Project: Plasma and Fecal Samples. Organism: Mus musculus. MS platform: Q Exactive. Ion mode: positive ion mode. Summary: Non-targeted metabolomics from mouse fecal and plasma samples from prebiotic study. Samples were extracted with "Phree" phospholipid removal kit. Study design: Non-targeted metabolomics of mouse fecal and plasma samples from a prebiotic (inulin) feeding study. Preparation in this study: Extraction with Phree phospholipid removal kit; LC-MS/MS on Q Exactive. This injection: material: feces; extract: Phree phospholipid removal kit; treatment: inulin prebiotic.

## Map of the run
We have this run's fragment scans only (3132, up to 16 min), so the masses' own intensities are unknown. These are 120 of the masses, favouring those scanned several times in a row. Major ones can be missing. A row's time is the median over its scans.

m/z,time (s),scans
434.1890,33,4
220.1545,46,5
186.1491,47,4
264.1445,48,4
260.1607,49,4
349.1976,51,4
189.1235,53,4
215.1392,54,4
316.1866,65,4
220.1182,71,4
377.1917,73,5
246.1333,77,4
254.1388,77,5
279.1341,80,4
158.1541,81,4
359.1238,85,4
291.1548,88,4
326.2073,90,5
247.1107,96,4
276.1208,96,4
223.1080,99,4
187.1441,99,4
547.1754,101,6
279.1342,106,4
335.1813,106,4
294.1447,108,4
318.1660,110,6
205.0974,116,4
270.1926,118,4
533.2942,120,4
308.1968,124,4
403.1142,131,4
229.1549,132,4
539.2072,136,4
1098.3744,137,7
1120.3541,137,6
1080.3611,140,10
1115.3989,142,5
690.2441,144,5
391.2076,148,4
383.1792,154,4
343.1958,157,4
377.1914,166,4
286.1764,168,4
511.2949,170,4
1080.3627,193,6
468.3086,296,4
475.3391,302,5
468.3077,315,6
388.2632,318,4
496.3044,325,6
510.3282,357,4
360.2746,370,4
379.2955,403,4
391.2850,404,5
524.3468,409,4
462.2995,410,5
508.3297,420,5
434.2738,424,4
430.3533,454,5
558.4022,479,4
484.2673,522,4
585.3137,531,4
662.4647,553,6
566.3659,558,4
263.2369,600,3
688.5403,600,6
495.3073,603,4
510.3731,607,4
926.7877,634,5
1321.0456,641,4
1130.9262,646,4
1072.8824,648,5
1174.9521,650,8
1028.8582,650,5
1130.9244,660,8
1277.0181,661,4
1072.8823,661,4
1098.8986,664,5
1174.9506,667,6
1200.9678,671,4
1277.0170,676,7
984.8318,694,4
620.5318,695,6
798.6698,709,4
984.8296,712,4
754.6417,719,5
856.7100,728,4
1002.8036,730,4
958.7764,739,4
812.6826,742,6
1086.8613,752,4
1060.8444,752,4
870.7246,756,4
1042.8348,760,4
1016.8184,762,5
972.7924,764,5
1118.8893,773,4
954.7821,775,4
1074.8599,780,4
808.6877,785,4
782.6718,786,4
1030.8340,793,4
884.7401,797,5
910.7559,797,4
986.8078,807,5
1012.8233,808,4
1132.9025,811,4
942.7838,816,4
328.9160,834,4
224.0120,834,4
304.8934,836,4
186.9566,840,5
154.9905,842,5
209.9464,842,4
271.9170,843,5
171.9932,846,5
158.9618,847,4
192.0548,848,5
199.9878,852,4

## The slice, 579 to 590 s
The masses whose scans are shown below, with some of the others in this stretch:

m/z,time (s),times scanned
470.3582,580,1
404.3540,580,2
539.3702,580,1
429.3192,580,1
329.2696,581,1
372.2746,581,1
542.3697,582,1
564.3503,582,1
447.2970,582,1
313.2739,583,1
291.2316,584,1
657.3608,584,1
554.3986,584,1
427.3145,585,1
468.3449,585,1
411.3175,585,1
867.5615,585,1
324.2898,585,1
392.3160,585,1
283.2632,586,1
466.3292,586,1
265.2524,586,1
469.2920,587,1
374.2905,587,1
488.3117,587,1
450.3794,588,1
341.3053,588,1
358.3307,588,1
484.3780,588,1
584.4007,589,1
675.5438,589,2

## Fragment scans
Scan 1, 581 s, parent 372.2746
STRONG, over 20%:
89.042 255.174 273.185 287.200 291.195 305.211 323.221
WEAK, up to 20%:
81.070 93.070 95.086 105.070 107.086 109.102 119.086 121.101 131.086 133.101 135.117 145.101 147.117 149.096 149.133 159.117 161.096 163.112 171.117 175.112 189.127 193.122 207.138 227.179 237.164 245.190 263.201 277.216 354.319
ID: Likely formula C20H34O5 ([M+NH4]+, ion C20H38NO5+).
Peaks:
- 81.070 C6H9+
- 93.070 C7H9+
- 95.086 C7H11+
- 105.070 C8H9+
- 107.086 C8H11+
- 109.102 C8H13+
- 119.086 C9H11+
- 121.101 C9H13+
- 131.086 C10H11+
- 133.101 C10H13+
- 135.117 C10H15+
- 145.101 C11H13+
- 147.117 C11H15+
- 149.096 C10H13O+
- 149.133 C11H17+
- 159.117 C12H15+
- 161.096 C11H13O+
- 163.112 C11H15O+
- 171.117 C13H15+
- 175.112 C12H15O+
- 189.127 C13H17O+
- 193.122 C12H17O2+
- 227.179 C17H23+
- 245.190 C17H25O+
- 255.174 C18H23O+
- 263.201 C17H27O2+
- 273.185 C18H25O2+
- 277.216 C18H29O2+
- 287.200 C19H27O2+
- 291.195 C18H27O3+
- 305.211 C19H29O3+
- 323.221 C19H31O4+

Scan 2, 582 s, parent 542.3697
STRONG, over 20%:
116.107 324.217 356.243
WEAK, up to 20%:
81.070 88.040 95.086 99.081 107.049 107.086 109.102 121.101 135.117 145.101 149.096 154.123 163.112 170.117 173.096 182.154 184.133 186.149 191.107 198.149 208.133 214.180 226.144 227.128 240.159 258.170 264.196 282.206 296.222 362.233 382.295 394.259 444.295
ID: Ranked ion formulas (unconfirmed): C29H52NO8+ 0.49. By mass alone: 116.107 C6H14NO+.

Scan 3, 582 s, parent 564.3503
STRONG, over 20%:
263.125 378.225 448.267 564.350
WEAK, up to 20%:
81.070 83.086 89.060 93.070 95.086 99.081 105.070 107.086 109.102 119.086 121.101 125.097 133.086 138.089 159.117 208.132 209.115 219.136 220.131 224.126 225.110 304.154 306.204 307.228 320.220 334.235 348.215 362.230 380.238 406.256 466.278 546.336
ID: Ranked ion formulas (unconfirmed): C29H51NNaO8+ 0.27.

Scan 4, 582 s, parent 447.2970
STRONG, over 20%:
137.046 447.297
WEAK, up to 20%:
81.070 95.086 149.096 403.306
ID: Ranked ion formulas (unconfirmed): C24H39N4O4+ 0.35. By mass alone: 149.096 C10H13O+, 137.046 C5H5N4O+.

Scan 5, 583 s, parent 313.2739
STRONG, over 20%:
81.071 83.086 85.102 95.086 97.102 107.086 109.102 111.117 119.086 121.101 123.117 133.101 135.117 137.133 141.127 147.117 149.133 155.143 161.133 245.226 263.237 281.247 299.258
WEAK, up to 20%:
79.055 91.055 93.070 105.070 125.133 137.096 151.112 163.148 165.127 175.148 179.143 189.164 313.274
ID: Ion formula C19H37O3+; adduct and structure open. Likely class: Fatty Acyls. May be an in-source fragment.
Peaks:
- 79.055 C6H7+
- 81.071 C6H9+
- 83.086 C6H11+
- 85.102 C6H13+
- 91.055 C7H7+
- 93.070 C7H9+
- 95.086 C7H11+
- 97.102 C7H13+
- 105.070 C8H9+
- 107.086 C8H11+
- 109.102 C8H13+
- 111.117 C8H15+
- 119.086 C9H11+
- 121.101 C9H13+
- 123.117 C9H15+
- 125.133 C9H17+
- 133.101 C10H13+
- 135.117 C10H15+
- 137.096 C9H13O+
- 137.133 C10H17+
- 141.127 C9H17O+
- 147.117 C11H15+
- 149.133 C11H17+
- 151.112 C10H15O+
- 155.143 C10H19O+
- 161.133 C12H17+
- 163.148 C12H19+
- 165.127 C11H17O+
- 245.226 C18H29+
- 263.237 C18H31O+
- 281.247 C18H33O2+ (loss of CH4O)
- 299.258 C18H35O3+ (loss of CH2)
- 313.274 C19H37O3+ (precursor)

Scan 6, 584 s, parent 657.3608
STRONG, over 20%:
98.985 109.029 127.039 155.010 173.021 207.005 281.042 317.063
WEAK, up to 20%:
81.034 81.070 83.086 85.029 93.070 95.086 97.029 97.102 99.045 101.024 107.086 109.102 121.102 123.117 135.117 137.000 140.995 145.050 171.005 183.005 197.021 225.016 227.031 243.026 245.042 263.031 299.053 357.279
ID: Ranked ion formulas (unconfirmed): C35H54NaO10+ 0.29. By mass alone: 127.039 C6H7O3+, 109.029 C6H5O2+, 97.029 C5H5O2+, 95.086 C7H11+, 85.029 C4H5O2+, 81.070 C6H9+, 81.034 C5H5O+.

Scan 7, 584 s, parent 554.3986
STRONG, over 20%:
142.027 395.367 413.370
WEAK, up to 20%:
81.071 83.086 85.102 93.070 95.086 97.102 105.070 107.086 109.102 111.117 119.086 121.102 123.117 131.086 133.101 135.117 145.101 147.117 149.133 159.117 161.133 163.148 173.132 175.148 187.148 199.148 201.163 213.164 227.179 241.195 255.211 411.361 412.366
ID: By mass alone: 173.132 C13H17+, 161.133 C12H17+, 159.117 C12H15+, 147.117 C11H15+, 145.101 C11H13+, 135.117 C10H15+, 133.101 C10H13+, 131.086 C10H11+, 121.102 C9H13+, 109.102 C8H13+, 107.086 C8H11+, 105.070 C8H9+, 97.102 C7H13+, 95.086 C7H11+, 93.070 C7H9+, 83.086 C6H11+, 81.071 C6H9+.

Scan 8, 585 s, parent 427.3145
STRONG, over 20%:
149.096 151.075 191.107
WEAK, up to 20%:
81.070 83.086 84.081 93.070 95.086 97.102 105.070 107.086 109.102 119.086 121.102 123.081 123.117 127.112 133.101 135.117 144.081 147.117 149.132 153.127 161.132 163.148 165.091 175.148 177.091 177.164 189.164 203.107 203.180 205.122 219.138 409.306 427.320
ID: By mass alone: 149.096 C10H13O+, 135.117 C10H15+, 123.117 C9H15+, 121.102 C9H13+, 109.102 C8H13+, 95.086 C7H11+, 81.070 C6H9+.

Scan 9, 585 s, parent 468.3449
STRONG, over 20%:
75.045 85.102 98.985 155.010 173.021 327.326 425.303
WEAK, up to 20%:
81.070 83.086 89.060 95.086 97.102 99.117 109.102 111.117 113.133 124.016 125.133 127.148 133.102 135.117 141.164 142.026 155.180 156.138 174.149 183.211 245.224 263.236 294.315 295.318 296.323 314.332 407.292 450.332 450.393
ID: Tentatively the lipid LPE O-18:0 (C23H50NO6P, [M+H]+).
Peaks:
- 75.045 C3H7O2+
- 83.086 C6H11+
- 85.102 C6H13+
- 97.102 C7H13+
- 98.985 H4O4P+
- 99.117 C7H15+
- 111.117 C8H15+
- 124.016 C2H7NO3P+
- 142.026 C2H9NO4P+
- 155.010 C3H8O5P+
- 173.021 C3H10O6P+
- 174.149 C9H20NO2+
- 327.326 C21H43O2+
- 407.292 C21H44O5P+ (loss of C2H7NO)
- 425.303 C21H46O6P+ (loss of C2H5N)

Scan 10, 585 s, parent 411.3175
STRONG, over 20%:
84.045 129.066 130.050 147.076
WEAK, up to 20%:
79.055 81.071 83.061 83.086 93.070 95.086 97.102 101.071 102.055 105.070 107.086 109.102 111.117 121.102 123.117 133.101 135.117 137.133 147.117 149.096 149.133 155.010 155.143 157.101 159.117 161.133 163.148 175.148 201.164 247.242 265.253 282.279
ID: By mass alone: 149.096 C10H13O+, 147.076 C5H11N2O3+, 135.117 C10H15+, 130.050 C5H8NO3+, 129.066 C5H9N2O2+, 109.102 C8H13+, 101.071 C4H9N2O+, 95.086 C7H11+, 84.045 C4H6NO+, 83.061 C4H7N2+, 81.071 C6H9+. Commonly read as 84.045 (glutamate or glutamine fragment), though other structures fit.

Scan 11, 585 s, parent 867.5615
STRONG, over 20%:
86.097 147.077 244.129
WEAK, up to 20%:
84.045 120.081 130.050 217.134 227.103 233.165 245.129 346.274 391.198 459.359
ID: By mass alone: 147.077 C5H11N2O3+, 130.050 C5H8NO3+, 120.081 C8H10N+, 86.097 C5H12N+. Commonly read as 86.097 (leucine or isoleucine immonium), though other structures fit.

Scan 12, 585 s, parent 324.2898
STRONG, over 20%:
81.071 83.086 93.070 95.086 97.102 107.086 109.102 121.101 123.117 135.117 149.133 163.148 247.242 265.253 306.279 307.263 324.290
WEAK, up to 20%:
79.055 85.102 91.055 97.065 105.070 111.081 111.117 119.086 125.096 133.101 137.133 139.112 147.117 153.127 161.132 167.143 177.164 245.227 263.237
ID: Ion formula C20H38NO2+; adduct and structure open.
Peaks:
- 79.055 C6H7+
- 81.071 C6H9+
- 83.086 C6H11+
- 85.102 C6H13+
- 91.055 C7H7+
- 93.070 C7H9+
- 95.086 C7H11+
- 97.065 C6H9O+
- 97.102 C7H13+
- 105.070 C8H9+
- 107.086 C8H11+
- 109.102 C8H13+
- 111.081 C7H11O+
- 111.117 C8H15+
- 119.086 C9H11+
- 121.101 C9H13+
- 123.117 C9H15+
- 125.096 C8H13O+
- 133.101 C10H13+
- 135.117 C10H15+
- 137.133 C10H17+
- 139.112 C9H15O+
- 147.117 C11H15+
- 149.133 C11H17+
- 153.127 C10H17O+
- 161.132 C12H17+
- 163.148 C12H19+
- 167.143 C11H19O+
- 177.164 C13H21+
- 245.227 C18H29+
- 247.242 C18H31+ (loss of C2H7NO2)
- 263.237 C18H31O+ (loss of C2H7NO)
- 265.253 C18H33O+ (loss of C2H5NO)
- 306.279 C20H36NO+ (loss of H2O)
- 307.263 C20H35O2+ (loss of NH3)
- 324.290 C20H38NO2+ (precursor)

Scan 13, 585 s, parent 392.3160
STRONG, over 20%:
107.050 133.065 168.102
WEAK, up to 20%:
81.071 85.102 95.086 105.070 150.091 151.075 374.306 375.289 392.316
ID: Likely formula C24H41NO3 ([M+H]+, ion C24H42NO3+). Likely class: Benzene and substituted derivatives.
Peaks:
- 107.050 C7H7O+
- 133.065 C9H9O+
- 150.091 C9H12NO+
- 168.102 C9H14NO2+
- 374.306 C24H40NO2+ (loss of H2O)
- 392.316 C24H42NO3+ (precursor)
Ranked candidates for C24H41NO3 [M+H]+:
- CCCCCCCCCCCCCCC(=O)NC(CO)Cc1ccc(O)cc1 (in silico) (0.16)
- none of these (0.84)

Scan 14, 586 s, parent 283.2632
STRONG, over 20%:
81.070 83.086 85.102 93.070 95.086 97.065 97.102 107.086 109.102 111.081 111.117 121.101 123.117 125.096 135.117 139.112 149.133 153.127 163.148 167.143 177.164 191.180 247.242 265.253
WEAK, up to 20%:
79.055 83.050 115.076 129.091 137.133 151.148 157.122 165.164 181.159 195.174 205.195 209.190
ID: Ion formula C18H35O2+; adduct and structure open.
Peaks:
- 79.055 C6H7+
- 81.070 C6H9+
- 83.050 C5H7O+
- 83.086 C6H11+
- 85.102 C6H13+
- 93.070 C7H9+
- 95.086 C7H11+
- 97.065 C6H9O+
- 97.102 C7H13+
- 107.086 C8H11+
- 109.102 C8H13+
- 111.081 C7H11O+
- 111.117 C8H15+
- 115.076 C6H11O2+
- 121.101 C9H13+
- 123.117 C9H15+
- 125.096 C8H13O+
- 129.091 C7H13O2+
- 135.117 C10H15+
- 137.133 C10H17+
- 139.112 C9H15O+
- 149.133 C11H17+
- 151.148 C11H19+
- 153.127 C10H17O+
- 157.122 C9H17O2+
- 165.164 C12H21+
- 167.143 C11H19O+
- 181.159 C12H21O+
- 195.174 C13H23O+ (loss of C5H12O)
- 205.195 C15H25+
- 209.190 C14H25O+ (loss of C4H10O)
- 247.242 C18H31+ (loss of 2 H2O)
- 265.253 C18H33O+ (loss of H2O)

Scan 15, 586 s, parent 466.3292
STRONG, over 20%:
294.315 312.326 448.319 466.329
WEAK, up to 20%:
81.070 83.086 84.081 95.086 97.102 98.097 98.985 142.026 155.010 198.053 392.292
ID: Likely formula C23H48NO6P ([M+H]+, ion C23H49NO6P+). Likely class: Glycerophospholipids.
Peaks:
- 84.081 C5H10N+
- 155.010 C3H8O5P+
- 294.315 C20H40N+
- 312.326 C20H42NO+
- 392.292 C20H43NO4P+ (loss of C3H6O2)
- 448.319 C23H47NO5P+ (loss of H2O)
- 466.329 C23H49NO6P+ (precursor)

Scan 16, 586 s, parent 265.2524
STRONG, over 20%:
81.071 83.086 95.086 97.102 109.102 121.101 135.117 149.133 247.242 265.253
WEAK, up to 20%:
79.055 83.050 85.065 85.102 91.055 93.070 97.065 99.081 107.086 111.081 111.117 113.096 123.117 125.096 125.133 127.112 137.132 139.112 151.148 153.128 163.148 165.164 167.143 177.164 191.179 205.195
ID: Ion formula C18H33O+; adduct and structure open. Likely class: Fatty Acyls.
Peaks:
- 79.055 C6H7+
- 81.071 C6H9+
- 83.086 C6H11+
- 85.065 C5H9O+
- 85.102 C6H13+
- 93.070 C7H9+
- 95.086 C7H11+
- 97.065 C6H9O+
- 97.102 C7H13+
- 99.081 C6H11O+
- 107.086 C8H11+
- 109.102 C8H13+
- 111.081 C7H11O+
- 111.117 C8H15+
- 113.096 C7H13O+
- 121.101 C9H13+
- 123.117 C9H15+
- 125.096 C8H13O+
- 125.133 C9H17+
- 135.117 C10H15+
- 137.132 C10H17+
- 139.112 C9H15O+
- 149.133 C11H17+
- 151.148 C11H19+
- 153.128 C10H17O+
- 163.148 C12H19+
- 165.164 C12H21+
- 177.164 C13H21+ (loss of C5H12O)
- 191.179 C14H23+ (loss of C4H10O)
- 205.195 C15H25+ (loss of C3H8O)
- 247.242 C18H31+ (loss of H2O)
- 265.253 C18H33O+ (precursor)

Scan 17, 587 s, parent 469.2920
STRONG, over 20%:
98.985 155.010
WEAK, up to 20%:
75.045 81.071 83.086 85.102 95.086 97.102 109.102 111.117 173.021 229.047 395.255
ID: Lipid LPG O-16:1 (C22H45O8P, [M+H]+); chains and positions are not fixed.
Peaks:
- 83.086 C6H11+
- 97.102 C7H13+
- 98.985 H4O4P+
- 155.010 C3H8O5P+
- 173.021 C3H10O6P+
- 229.047 C6H14O7P+

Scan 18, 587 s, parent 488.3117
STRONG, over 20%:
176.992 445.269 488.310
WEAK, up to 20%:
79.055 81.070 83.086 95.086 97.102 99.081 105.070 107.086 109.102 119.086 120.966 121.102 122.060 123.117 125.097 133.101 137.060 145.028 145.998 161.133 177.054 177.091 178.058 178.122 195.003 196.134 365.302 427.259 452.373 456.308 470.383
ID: Comes out with scan 15, and the two masses fit one molecule, C23H48NO6P, as [M+H]+ there and [M+Na]+ here. Probably LPE O-18:1, C23H48NO6P, as [M+Na]+.
Peaks:
- 145.998 C2H6NNaO3P+
- 176.992 C3H7NaO5P+
- 177.054 C10H9O3+
- 195.003 C3H9NaO6P+
- 427.259 C21H41NaO5P+ (loss of C2H7NO)
- 445.269 C21H43NaO6P+ (loss of C2H5N)
- 488.310 C23H48NNaO6P+ (precursor)

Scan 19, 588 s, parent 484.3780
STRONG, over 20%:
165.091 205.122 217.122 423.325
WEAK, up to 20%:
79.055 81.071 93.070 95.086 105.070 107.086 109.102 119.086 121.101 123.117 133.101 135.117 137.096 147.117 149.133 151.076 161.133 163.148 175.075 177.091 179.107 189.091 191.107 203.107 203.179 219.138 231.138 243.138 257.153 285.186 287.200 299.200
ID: Ion formula probably C31H50NO3+.
Peaks:
- 81.071 C6H9+
- 93.070 C7H9+
- 95.086 C7H11+
- 105.070 C8H9+
- 107.086 C8H11+
- 109.102 C8H13+
- 121.101 C9H13+
- 123.117 C9H15+
- 133.101 C10H13+
- 135.117 C10H15+
- 147.117 C11H15+
- 165.091 C10H13O2+
- 175.075 C11H11O2+
- 177.091 C11H13O2+
- 179.107 C11H15O2+
- 189.091 C12H13O2+
- 191.107 C12H15O2+
- 203.107 C13H15O2+
- 203.179 C15H23+
- 205.122 C13H17O2+
- 217.122 C14H17O2+
- 219.138 C14H19O2+
- 231.138 C15H19O2+
- 423.325 C29H43O2+ (loss of C2H7NO)

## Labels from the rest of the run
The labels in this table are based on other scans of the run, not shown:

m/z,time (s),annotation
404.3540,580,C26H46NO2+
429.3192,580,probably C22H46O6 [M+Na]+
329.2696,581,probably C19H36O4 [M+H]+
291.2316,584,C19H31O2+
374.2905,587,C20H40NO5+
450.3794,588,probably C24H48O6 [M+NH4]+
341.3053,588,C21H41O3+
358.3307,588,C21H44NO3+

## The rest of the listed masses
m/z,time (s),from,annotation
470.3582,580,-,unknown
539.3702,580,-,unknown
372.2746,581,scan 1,probably C20H34O5 [M+NH4]+
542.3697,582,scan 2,unknown
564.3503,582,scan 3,unknown
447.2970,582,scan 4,unknown
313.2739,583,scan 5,C19H37O3+
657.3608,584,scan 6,unknown
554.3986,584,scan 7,unknown
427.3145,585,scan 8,unknown
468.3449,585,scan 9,"tentatively LPE O-18:0, C23H50NO6P [M+H]+"
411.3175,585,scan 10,unknown
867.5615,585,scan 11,unknown
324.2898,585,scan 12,C20H38NO2+
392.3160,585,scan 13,probably C24H41NO3 [M+H]+
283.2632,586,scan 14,C18H35O2+
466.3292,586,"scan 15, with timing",probably [M+H]+ of the molecule that gives 488.3117 (likely LPE O-18:1)
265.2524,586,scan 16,C18H33O+
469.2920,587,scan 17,"LPG O-16:1, C22H45O8P [M+H]+"
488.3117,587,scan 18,"likely LPE O-18:1, C23H48NO6P [M+Na]+"
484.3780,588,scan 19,tentatively C31H50NO3+
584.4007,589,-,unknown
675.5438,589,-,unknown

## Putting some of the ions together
- At 587 s, 2 masses probably come from one molecule, likely LPE O-18:1 (C23H48NO6P): 488.3117 [M+Na]+ and 466.3292 [M+H]+.